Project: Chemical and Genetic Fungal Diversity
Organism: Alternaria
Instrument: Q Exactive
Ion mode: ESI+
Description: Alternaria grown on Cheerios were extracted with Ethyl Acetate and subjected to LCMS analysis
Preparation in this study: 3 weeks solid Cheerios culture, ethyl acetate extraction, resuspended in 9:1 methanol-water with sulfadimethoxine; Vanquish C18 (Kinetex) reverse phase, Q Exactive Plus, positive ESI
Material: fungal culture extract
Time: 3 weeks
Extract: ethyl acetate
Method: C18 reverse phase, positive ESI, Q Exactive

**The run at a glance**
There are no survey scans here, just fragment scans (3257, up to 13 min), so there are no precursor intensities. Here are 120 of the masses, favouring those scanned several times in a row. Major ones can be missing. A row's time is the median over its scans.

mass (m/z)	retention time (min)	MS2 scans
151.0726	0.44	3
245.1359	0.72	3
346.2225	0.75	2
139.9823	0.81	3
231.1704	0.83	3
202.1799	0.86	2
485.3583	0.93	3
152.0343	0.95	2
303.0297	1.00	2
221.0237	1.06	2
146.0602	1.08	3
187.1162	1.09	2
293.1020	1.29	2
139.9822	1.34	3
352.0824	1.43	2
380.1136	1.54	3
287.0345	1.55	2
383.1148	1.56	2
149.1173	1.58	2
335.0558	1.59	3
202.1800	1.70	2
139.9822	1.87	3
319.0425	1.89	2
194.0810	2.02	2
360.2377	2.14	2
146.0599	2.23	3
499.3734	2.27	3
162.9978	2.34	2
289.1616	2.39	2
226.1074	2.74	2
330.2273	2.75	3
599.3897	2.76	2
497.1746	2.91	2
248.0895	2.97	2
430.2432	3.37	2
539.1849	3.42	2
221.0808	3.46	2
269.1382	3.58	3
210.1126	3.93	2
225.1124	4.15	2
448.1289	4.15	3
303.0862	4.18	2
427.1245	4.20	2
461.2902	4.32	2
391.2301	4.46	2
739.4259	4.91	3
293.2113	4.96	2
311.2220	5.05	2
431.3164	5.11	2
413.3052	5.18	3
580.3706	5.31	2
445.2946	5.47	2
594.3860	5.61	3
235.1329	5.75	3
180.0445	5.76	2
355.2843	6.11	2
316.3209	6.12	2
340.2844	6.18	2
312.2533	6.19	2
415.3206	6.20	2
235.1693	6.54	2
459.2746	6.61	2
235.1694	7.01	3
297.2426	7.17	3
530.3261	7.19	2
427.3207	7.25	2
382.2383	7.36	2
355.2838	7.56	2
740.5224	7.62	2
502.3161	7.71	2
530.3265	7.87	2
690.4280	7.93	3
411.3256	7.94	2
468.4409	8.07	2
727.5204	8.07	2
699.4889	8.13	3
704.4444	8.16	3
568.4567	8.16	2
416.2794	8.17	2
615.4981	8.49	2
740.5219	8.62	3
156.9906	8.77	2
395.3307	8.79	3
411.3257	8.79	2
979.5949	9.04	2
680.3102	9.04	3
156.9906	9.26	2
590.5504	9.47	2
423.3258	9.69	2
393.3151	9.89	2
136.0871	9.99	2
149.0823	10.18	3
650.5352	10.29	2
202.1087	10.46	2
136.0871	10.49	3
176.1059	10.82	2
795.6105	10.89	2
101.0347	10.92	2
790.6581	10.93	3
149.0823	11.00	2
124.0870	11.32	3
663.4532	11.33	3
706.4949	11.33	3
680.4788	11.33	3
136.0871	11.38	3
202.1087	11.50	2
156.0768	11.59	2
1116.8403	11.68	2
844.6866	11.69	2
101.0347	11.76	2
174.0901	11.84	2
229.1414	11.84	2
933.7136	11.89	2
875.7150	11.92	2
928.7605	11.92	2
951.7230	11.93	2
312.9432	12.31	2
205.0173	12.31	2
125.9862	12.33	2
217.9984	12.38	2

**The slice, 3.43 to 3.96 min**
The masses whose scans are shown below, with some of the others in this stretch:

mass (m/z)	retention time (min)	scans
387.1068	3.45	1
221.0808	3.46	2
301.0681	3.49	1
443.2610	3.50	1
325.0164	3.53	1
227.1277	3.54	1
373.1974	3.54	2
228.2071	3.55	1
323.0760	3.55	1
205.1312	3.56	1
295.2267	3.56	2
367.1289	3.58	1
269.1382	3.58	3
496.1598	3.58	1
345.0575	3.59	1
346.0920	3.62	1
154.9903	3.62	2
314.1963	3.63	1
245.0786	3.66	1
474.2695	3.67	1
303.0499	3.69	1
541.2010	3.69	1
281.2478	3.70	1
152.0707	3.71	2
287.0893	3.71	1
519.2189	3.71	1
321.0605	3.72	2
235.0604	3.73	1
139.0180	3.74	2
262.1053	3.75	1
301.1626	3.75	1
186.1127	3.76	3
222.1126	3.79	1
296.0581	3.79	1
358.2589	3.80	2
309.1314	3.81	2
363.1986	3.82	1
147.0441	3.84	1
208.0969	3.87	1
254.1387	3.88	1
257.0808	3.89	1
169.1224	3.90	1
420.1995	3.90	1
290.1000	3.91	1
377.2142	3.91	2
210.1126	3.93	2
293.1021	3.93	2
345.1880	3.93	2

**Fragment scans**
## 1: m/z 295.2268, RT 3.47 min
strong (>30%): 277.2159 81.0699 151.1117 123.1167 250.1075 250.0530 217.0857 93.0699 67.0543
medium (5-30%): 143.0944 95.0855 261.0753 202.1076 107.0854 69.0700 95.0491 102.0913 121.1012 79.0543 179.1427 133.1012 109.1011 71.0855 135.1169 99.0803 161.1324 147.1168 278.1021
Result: Neutral losses: H2O to 277.2159. Small ions: 161.1324 C12H17+, 151.1117 C10H15O+, 147.1168 C11H15+, 135.1169 C10H15+, 133.1012 C10H13+, 123.1167 C9H15+, 121.1012 C9H13+, 109.1011 C8H13+, 107.0854 C8H11+, 102.0913 C5H12NO+, 99.0803 C6H11O+, 95.0855 C7H11+, 95.0491 C6H7O+, 93.0699 C7H9+, 81.0699 C6H9+, 79.0543 C6H7+, 71.0855 C5H11+, 69.0700 C5H9+, 67.0543 C5H7+. Formula: undetermined. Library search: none.

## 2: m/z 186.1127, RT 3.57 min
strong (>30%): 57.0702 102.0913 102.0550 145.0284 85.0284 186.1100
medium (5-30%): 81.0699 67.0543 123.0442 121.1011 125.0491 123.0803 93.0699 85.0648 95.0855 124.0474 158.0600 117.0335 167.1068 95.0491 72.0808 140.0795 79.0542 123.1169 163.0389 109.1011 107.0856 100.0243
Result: Likely formula C9H15NO3 ([M+H]+, ion C9H16NO3+). Confidence 0.79.
Assigned peaks:
- 123.0803: C8H11O+ loss of CH5NO2
- 123.0442: C7H7O2+
- 109.1011: C8H13+ loss of CH3NO3
- 107.0856: C8H11+ loss of CH5NO3
- 102.0913: C5H12NO+ loss of C4H4O2
- 102.0550: C4H8NO2+ loss of C5H8O
- 95.0855: C7H11+ loss of C2H5NO3
- 95.0491: C6H7O+ loss of C3H9NO2
- 93.0699: C7H9+ loss of C2H7NO3
- 85.0648: C5H9O+
- 85.0284: C4H5O2+
- 81.0699: C6H9+
- 79.0542: C6H7+
- 72.0808: C4H10N+
- 67.0543: C5H7+
- 57.0702: C4H9+

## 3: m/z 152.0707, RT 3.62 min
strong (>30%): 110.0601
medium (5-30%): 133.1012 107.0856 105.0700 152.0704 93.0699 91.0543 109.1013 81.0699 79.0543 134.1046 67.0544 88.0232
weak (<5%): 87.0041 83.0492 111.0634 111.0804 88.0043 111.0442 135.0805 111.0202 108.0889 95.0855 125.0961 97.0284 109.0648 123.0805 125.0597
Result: Likely formula C8H9NO2 ([M+H]+, ion C8H10NO2+). Confidence 0.81.
Ranked candidates for C8H9NO2 [M+H]+:
- Acetaminophen, CC(=O)Nc1ccc(O)cc1: 49%
- 3-Acetamidophenol, CC(=O)Nc1cccc(O)c1: 13%
- N-(6-oxocyclohexa-1,4-dien-1-yl)acetamide, CC(=O)NC1=CCC=CC1=O: 3%
- something else: 35%
Assigned peaks:
- 152.0704: C8H10NO2+ (precursor)
- 110.0601: C6H8NO+ loss of C2H2O
- 93.0699: C7H9+ loss of CHNO2
- 91.0543: C7H7+ loss of CH3NO2
- 83.0492: C5H7O+ loss of C3H3NO
- 81.0699: C6H9+ loss of C2HNO2
- 79.0543: C6H7+ loss of C2H3NO2
- 67.0544: C5H7+ loss of C3H3NO2

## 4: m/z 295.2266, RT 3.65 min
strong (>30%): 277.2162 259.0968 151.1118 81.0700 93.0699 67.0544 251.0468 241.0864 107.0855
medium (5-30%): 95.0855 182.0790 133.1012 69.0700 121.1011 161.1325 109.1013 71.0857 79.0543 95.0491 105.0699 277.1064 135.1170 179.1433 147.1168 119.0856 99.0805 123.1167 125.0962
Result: Likely formula C18H30O3 ([M+H]+, ion C18H31O3+). Confidence 0.82.
Assigned peaks:
- 277.2162: C18H29O2+ loss of H2O
- 179.1433: C12H19O+
- 161.1325: C12H17+
- 151.1118: C10H15O+
- 147.1168: C11H15+
- 135.1170: C10H15+
- 133.1012: C10H13+
- 125.0962: C8H13O+
- 123.1167: C9H15+
- 121.1011: C9H13+
- 119.0856: C9H11+
- 109.1013: C8H13+
- 107.0855: C8H11+
- 105.0699: C8H9+
- 99.0805: C6H11O+
- 95.0855: C7H11+
- 95.0491: C6H7O+
- 93.0699: C7H9+
- 81.0700: C6H9+
- 79.0543: C6H7+
- 71.0857: C5H11+
- 69.0700: C5H9+
- 67.0544: C5H7+

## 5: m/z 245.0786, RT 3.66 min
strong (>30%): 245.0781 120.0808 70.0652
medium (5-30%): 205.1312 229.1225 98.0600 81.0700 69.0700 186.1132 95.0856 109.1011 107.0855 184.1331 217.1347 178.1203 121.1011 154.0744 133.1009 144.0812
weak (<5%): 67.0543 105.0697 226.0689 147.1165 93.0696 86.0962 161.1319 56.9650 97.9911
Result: Small ions: 133.1009 C10H13+, 121.1011 C9H13+, 109.1011 C8H13+, 107.0855 C8H11+, 105.0697 C8H9+, 98.0600 C5H8NO+, 95.0856 C7H11+, 93.0696 C7H9+, 86.0962 C5H12N+, 81.0700 C6H9+, 70.0652 C4H8N+, 69.0700 C5H9+, 67.0543 C5H7+. Possible markers: 70.0652 (proline immonium). Formula: undetermined. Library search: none.

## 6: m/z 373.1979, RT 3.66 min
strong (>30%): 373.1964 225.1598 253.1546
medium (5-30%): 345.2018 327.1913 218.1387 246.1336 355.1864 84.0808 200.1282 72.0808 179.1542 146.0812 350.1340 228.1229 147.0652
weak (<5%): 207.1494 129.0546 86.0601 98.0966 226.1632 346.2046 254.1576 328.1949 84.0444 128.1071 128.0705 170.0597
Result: Best ion formula, uncertain: C17H29N2O7+. A better scan would help confirm this. Confidence 0.76.
Assigned peaks:
- 373.1964: C17H29N2O7+ (precursor)
- 355.1864: C17H27N2O6+ loss of H2O
- 345.2018: C16H29N2O6+ loss of CO
- 327.1913: C16H27N2O5+ loss of CH2O2
- 253.1546: C13H21N2O3+
- 246.1336: C11H20NO5+
- 228.1229: C11H18NO4+
- 225.1598: C12H21N2O2+
- 218.1387: C10H20NO4+
- 207.1494: C12H19N2O+
- 200.1282: C10H18NO3+
- 179.1542: C11H19N2+
- 170.0597: C11H8NO+
- 147.0652: C6H11O4+
- 146.0812: C6H12NO3+
- 129.0546: C6H9O3+
- 128.1071: C7H14NO+
- 128.0705: C6H10NO2+
- 98.0966: C6H12N+
- 86.0601: C4H8NO+
- 84.0808: C5H10N+
- 84.0444: C4H6NO+
- 72.0808: C4H10N+

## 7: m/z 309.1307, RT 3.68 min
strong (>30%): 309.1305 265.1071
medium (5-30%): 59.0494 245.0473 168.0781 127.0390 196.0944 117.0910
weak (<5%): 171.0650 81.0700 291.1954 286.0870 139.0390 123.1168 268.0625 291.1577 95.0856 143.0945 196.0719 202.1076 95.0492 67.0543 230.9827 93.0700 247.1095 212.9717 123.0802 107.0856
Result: Best ion formula, uncertain: C14H22NaO6+. This ion alone may not settle the call. Confidence 0.53.
Assigned peaks:
- 309.1305: C14H22NaO6+ (precursor)
- 171.0650: C8H11O4+
- 168.0781: C9H12O3+•
- 139.0390: C7H7O3+
- 127.0390: C6H7O3+
- 123.1168: C9H15+
- 123.0802: C8H11O+
- 117.0910: C6H13O2+
- 107.0856: C8H11+
- 95.0856: C7H11+
- 95.0492: C6H7O+
- 93.0700: C7H9+
- 81.0700: C6H9+
- 67.0543: C5H7+
- 59.0494: C3H7O+

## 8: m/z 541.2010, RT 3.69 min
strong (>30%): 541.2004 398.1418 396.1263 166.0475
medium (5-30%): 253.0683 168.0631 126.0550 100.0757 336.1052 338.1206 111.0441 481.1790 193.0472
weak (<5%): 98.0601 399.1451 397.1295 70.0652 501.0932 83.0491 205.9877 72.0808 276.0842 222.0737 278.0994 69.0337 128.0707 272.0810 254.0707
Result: Neutral losses: C2H4O2 to 481.1790, C8H13NO5 to 338.1206. Small ions: 126.0550 C6H8NO2+, 111.0441 C6H7O2+, 100.0757 C5H10NO+, 98.0601 C5H8NO+, 83.0491 C5H7O+, 70.0652 C4H8N+. Formula: undetermined. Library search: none.

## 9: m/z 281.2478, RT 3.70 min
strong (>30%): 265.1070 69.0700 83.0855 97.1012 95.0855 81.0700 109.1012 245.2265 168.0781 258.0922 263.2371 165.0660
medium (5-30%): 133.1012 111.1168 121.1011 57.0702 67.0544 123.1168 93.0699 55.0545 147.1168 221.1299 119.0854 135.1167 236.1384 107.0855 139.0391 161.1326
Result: Ion formula C18H33O2+; adduct and structure open. Confidence 1.00. Class: Fatty Acyls.
Assigned peaks:
- 263.2371: C18H31O+ loss of H2O
- 245.2265: C18H29+ loss of 2 H2O
- 147.1168: C11H15+
- 135.1167: C10H15+
- 133.1012: C10H13+
- 123.1168: C9H15+
- 121.1011: C9H13+
- 119.0854: C9H11+
- 111.1168: C8H15+
- 109.1012: C8H13+
- 107.0855: C8H11+
- 97.1012: C7H13+
- 95.0855: C7H11+
- 93.0699: C7H9+
- 83.0855: C6H11+
- 81.0700: C6H9+
- 69.0700: C5H9+
- 67.0544: C5H7+
- 57.0702: C4H9+
- 55.0545: C4H7+

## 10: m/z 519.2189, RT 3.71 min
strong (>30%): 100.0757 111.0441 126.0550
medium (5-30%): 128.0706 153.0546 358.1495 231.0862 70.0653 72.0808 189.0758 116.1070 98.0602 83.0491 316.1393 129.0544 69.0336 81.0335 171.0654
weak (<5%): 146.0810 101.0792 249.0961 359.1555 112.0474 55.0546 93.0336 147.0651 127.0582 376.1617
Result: Small ions: 171.0654 C8H11O4+, 153.0546 C8H9O3+, 129.0544 C6H9O3+, 128.0706 C6H10NO2+, 126.0550 C6H8NO2+, 116.1070 C6H14NO+, 111.0441 C6H7O2+, 100.0757 C5H10NO+, 98.0602 C5H8NO+, 83.0491 C5H7O+, 81.0335 C5H5O+, 72.0808 C4H10N+, 70.0653 C4H8N+, 69.0336 C4H5O+. Possible markers: 70.0653 (proline immonium). Ranked ion formulas (unconfirmed): C22H35N2O12+ 0.44. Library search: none.

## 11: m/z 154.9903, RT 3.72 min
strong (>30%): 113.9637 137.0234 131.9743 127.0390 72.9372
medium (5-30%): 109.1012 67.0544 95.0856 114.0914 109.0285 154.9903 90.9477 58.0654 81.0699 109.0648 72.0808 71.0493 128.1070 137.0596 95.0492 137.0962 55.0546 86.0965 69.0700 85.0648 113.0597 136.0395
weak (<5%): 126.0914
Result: Probably not a sample metabolite as such: iron adduct ion, FeC4H7N2O+. Confidence 0.93.

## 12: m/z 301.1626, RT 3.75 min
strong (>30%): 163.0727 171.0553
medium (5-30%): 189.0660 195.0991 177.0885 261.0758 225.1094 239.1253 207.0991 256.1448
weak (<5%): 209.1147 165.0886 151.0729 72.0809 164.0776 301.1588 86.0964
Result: Likely formula C11H20N6O4 ([M+H]+, ion C11H21N6O4+). Confidence 0.89.
Ranked candidates:
- COCNc1nc(N(CO)COC)nc(N(CO)COC)n1 as [M+H-H2O]+: 18%
- COCNc1nc(NC(C)=O)nc(N(COC)COC)n1 as [M+H]+: 7%
- COCN(CO)c1nc(NCO)nc(N(COC)COC)n1 as [M+H-H2O]+: 6%
- COCNc1nc(N(C)COC)nc(N(C=O)COC)n1 as [M+H]+: 4%
- something else: 65%
Assigned peaks:
- 301.1588: C11H21N6O4+ (precursor)
- 239.1253: C9H15N6O2+ loss of C2H6O2
- 225.1094: C8H13N6O2+ loss of C3H8O2
- 209.1147: C8H13N6O+ loss of C3H8O3
- 207.0991: C8H11N6O+
- 195.0991: C7H11N6O+
- 163.0727: C6H7N6+

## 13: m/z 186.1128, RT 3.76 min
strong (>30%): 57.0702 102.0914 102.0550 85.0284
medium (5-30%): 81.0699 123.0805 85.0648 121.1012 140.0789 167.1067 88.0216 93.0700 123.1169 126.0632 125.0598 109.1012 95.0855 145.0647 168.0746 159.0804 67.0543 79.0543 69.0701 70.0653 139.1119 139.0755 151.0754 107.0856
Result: Likely formula C9H15NO3 ([M+H]+, ion C9H16NO3+). Confidence 0.82.
Ranked candidates for C9H15NO3 [M+H]+:
- CC(=O)CC(=O)NC(=O)CC(C)C (in silico): 7%
- 2-methyl-N-(3-oxobutanoyl)butanamide, CCC(C)C(=O)NC(=O)CC(C)=O: 6%
- N-(3-oxobutanoyl)pentanamide, CCCCC(=O)NC(=O)CC(C)=O: 4%
- something else: 83%
Assigned peaks:
- 151.0754: C9H11O2+ loss of H2O + NH3
- 139.0755: C8H11O2+ loss of CH5NO
- 125.0598: C7H9O2+ loss of C2H7NO
- 123.0805: C8H11O+ loss of CH5NO2
- 109.1012: C8H13+ loss of CH3NO3
- 107.0856: C8H11+ loss of CH5NO3
- 102.0914: C5H12NO+ loss of C4H4O2
- 102.0550: C4H8NO2+ loss of C5H8O
- 95.0855: C7H11+ loss of C2H5NO3
- 93.0700: C7H9+ loss of C2H7NO3
- 85.0648: C5H9O+
- 85.0284: C4H5O2+
- 81.0699: C6H9+
- 79.0543: C6H7+
- 70.0653: C4H8N+
- 69.0701: C5H9+
- 67.0543: C5H7+
- 57.0702: C4H9+

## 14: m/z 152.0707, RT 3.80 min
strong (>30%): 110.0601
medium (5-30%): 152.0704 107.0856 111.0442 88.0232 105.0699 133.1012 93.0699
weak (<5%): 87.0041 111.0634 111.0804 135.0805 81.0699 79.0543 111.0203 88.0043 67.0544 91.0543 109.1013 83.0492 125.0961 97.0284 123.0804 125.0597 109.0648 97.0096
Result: Tentatively Acetaminophen, CC(=O)Nc1ccc(O)cc1 (C8H9NO2, [M+H]+). Confidence 0.50.
Ranked candidates for C8H9NO2 [M+H]+:
- Acetaminophen, CC(=O)Nc1ccc(O)cc1: 50%
- 3-Acetamidophenol, CC(=O)Nc1cccc(O)c1: 13%
- N-(6-oxocyclohexa-1,4-dien-1-yl)acetamide, CC(=O)NC1=CCC=CC1=O: 3%
- something else: 34%
Assigned peaks:
- 152.0704: C8H10NO2+ (precursor)
- 111.0442: C6H7O2+ loss of C2H3N
- 110.0601: C6H8NO+ loss of C2H2O
- 93.0699: C7H9+ loss of CHNO2

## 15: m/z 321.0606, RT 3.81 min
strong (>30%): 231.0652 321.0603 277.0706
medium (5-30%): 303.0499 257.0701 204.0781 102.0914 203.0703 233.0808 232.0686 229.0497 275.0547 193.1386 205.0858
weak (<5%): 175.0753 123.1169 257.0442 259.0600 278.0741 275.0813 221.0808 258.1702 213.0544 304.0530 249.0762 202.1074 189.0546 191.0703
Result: [M+H]+ of C15H12O8; a weak lead is alternarian acid, COc1cc(O)c(C(=O)O)c(-c2c(C)cc(C(=O)O)oc2=O)c1 or something close to it. Confidence 0.54.
Ranked candidates for C15H12O8 [M+H]+:
- alternarian acid, COc1cc(O)c(C(=O)O)c(-c2c(C)cc(C(=O)O)oc2=O)c1: 10%
- Alternatain B, COc1cc(O)c(C(=O)O)c(-c2cc(=O)oc(C(=O)O)c2C)c1: 5%
- something else: 85%
Assigned peaks:
- 321.0603: C15H13O8+ (precursor)
- 303.0499: C15H11O7+ loss of H2O
- 277.0706: C14H13O6+ loss of CO2
- 275.0547: C14H11O6+ loss of CH2O2
- 257.0442: C14H9O5+ loss of CH2O2 + H2O
- 233.0808: C13H13O4+ loss of C2O4
- 231.0652: C13H11O4+ loss of C2H2O4
- 229.0497: C13H9O4+ loss of C2H4O4
- 205.0858: C12H13O3+
- 203.0703: C12H11O3+
- 175.0753: C11H11O2+

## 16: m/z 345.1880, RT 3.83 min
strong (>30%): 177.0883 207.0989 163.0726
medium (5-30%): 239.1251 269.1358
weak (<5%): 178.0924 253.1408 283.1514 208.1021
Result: Best ion formula, uncertain: C15H30NaO7+. This ion alone may not settle the call. Confidence 0.63.
Assigned peaks:
- 269.1358: C12H22NaO5+ loss of C3H8O2
- 239.1251: C11H20NaO4+

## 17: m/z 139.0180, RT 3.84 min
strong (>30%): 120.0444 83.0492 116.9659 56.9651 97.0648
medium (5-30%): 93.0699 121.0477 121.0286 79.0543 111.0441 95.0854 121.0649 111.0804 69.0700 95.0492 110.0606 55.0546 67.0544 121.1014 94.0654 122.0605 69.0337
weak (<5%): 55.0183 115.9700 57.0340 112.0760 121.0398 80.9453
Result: Probably not a sample metabolite as such: calcium adduct ion, CaC4H7N2O+. A better scan would help confirm this. Confidence 0.77.

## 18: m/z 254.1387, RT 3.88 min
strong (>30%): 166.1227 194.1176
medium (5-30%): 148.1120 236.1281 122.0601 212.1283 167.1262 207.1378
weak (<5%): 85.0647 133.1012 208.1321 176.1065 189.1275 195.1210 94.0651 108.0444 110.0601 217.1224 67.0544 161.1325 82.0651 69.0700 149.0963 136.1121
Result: Likely formula C13H19NO4 ([M+H]+, ion C13H20NO4+). Confidence 0.94.
Assigned peaks:
- 236.1281: C13H18NO3+ loss of H2O
- 212.1283: C11H18NO3+ loss of C2H2O
- 194.1176: C11H16NO2+ loss of C2H4O2
- 166.1227: C10H16NO+ loss of C3H4O3
- 148.1120: C10H14N+
- 133.1012: C10H13+
- 122.0601: C7H8NO+
- 85.0647: C5H9O+

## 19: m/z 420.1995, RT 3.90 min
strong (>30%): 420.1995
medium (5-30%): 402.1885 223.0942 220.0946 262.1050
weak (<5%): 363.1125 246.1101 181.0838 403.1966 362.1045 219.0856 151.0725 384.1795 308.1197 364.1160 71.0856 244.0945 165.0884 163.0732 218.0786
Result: Likely formula C20H31NO7 ([M+Na]+, ion C20H31NNaO7+). Confidence 0.82.
Assigned peaks:
- 420.1995: C20H31NNaO7+ (precursor)
- 403.1966: C20H30NNaO6+•
- 402.1885: C20H29NNaO6+ loss of H2O
- 262.1050: C12H17NNaO4+
- 246.1101: C12H17NNaO3+
- 244.0945: C12H15NNaO3+
- 223.0942: C10H16NaO4+
- 220.0946: C10H15NNaO3+
- 219.0856: C9H15O6+
- 218.0786: C10H13NNaO3+
- 181.0838: C8H14NaO3+
- 165.0884: C8H14NaO2+
- 163.0732: C8H12NaO2+
- 151.0725: C7H12NaO2+
- 71.0856: C5H11+

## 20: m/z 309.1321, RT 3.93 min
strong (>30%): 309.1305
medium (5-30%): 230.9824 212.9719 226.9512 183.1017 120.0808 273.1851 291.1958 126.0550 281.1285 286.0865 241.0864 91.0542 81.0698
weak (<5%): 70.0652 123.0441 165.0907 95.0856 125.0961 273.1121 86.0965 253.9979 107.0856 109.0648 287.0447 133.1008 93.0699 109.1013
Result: Neutral losses: 2 H2O to 273.1121, C6H8O6 to 133.1008. Small ions: 133.1008 C10H13+, 126.0550 C6H8NO2+, 125.0961 C8H13O+, 123.0441 C7H7O2+, 120.0808 C8H10N+, 109.1013 C8H13+, 109.0648 C7H9O+, 107.0856 C8H11+, 95.0856 C7H11+, 93.0699 C7H9+, 91.0542 C7H7+, 86.0965 C5H12N+, 81.0698 C6H9+, 70.0652 C4H8N+. Possible markers: 120.0808 (phenylalanine immonium), 91.0542 (benzyl or tropylium), 86.0965 (leucine or isoleucine immonium). Formula: undetermined. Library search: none.

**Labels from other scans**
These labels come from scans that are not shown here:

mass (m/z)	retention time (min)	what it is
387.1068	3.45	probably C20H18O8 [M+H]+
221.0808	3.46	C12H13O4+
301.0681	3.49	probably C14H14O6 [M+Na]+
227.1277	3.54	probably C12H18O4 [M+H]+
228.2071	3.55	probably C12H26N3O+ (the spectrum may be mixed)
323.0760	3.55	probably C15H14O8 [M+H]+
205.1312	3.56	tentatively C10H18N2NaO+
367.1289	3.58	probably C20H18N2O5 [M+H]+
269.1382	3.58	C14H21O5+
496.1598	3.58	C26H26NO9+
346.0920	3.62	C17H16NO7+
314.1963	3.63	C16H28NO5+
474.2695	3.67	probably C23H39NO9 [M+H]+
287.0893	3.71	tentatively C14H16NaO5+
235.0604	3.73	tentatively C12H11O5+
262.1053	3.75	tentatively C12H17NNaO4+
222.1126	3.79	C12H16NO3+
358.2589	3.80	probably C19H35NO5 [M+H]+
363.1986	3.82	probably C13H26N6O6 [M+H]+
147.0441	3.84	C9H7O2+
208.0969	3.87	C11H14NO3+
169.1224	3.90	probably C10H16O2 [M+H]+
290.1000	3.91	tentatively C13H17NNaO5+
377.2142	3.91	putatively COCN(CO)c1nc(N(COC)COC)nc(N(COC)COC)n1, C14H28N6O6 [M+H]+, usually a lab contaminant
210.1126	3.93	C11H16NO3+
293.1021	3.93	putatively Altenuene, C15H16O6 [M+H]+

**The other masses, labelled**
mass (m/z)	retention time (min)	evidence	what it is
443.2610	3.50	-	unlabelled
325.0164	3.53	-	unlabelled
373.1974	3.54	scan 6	tentatively C17H29N2O7+
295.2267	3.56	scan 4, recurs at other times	probably C18H30O3 [M+H]+ (perhaps background, or a peak's tail)
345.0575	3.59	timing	probably [M+Na]+ of the molecule that gives 323.0760 (C15H14O8)
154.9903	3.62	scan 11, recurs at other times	probably an iron adduct ion (perhaps background, or a peak's tail)
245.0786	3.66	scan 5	unlabelled
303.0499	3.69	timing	probably [M+H-H2O]+ of the molecule that gives 321.0605 (tentatively alternarian acid or an isomer)
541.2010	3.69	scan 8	unlabelled
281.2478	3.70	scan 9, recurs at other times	C18H33O2+ (perhaps background, or a peak's tail)
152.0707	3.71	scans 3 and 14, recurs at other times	tentatively Acetaminophen, C8H9NO2 [M+H]+ (perhaps background, or a peak's tail)
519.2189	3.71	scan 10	unlabelled
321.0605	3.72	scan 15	tentatively alternarian acid or an isomer, C15H12O8 [M+H]+
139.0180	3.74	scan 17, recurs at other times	probably a calcium adduct ion (perhaps background, or a peak's tail)
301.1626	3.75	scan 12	probably C11H20N6O4 [M+H]+
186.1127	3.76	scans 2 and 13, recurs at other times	probably C9H15NO3 [M+H]+ (perhaps background, or a peak's tail)
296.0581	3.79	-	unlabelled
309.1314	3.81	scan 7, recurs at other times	tentatively C14H22NaO6+ (perhaps background, or a peak's tail)
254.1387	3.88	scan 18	probably C13H19NO4 [M+H]+
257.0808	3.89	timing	probably [M+H-2H2O]+ of the molecule that gives 293.1021 (putatively Altenuene)
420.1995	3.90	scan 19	probably C20H31NO7 [M+Na]+
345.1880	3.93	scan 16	tentatively C15H30NaO7+

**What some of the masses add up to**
- At 3.55 min, 2 masses probably come from one molecule, C15H14O8: 323.0760 [M+H]+ and 345.0575 [M+Na]+.
- At 3.72 min, 2 masses probably come from one molecule, tentatively alternarian acid or an isomer (C15H12O8): 321.0605 [M+H]+ and 303.0499 [M+H-H2O]+.
- At 3.93 min, 2 masses probably come from one molecule, putatively Altenuene (C15H16O6): 293.1021 [M+H]+ and 257.0808 [M+H-2H2O]+.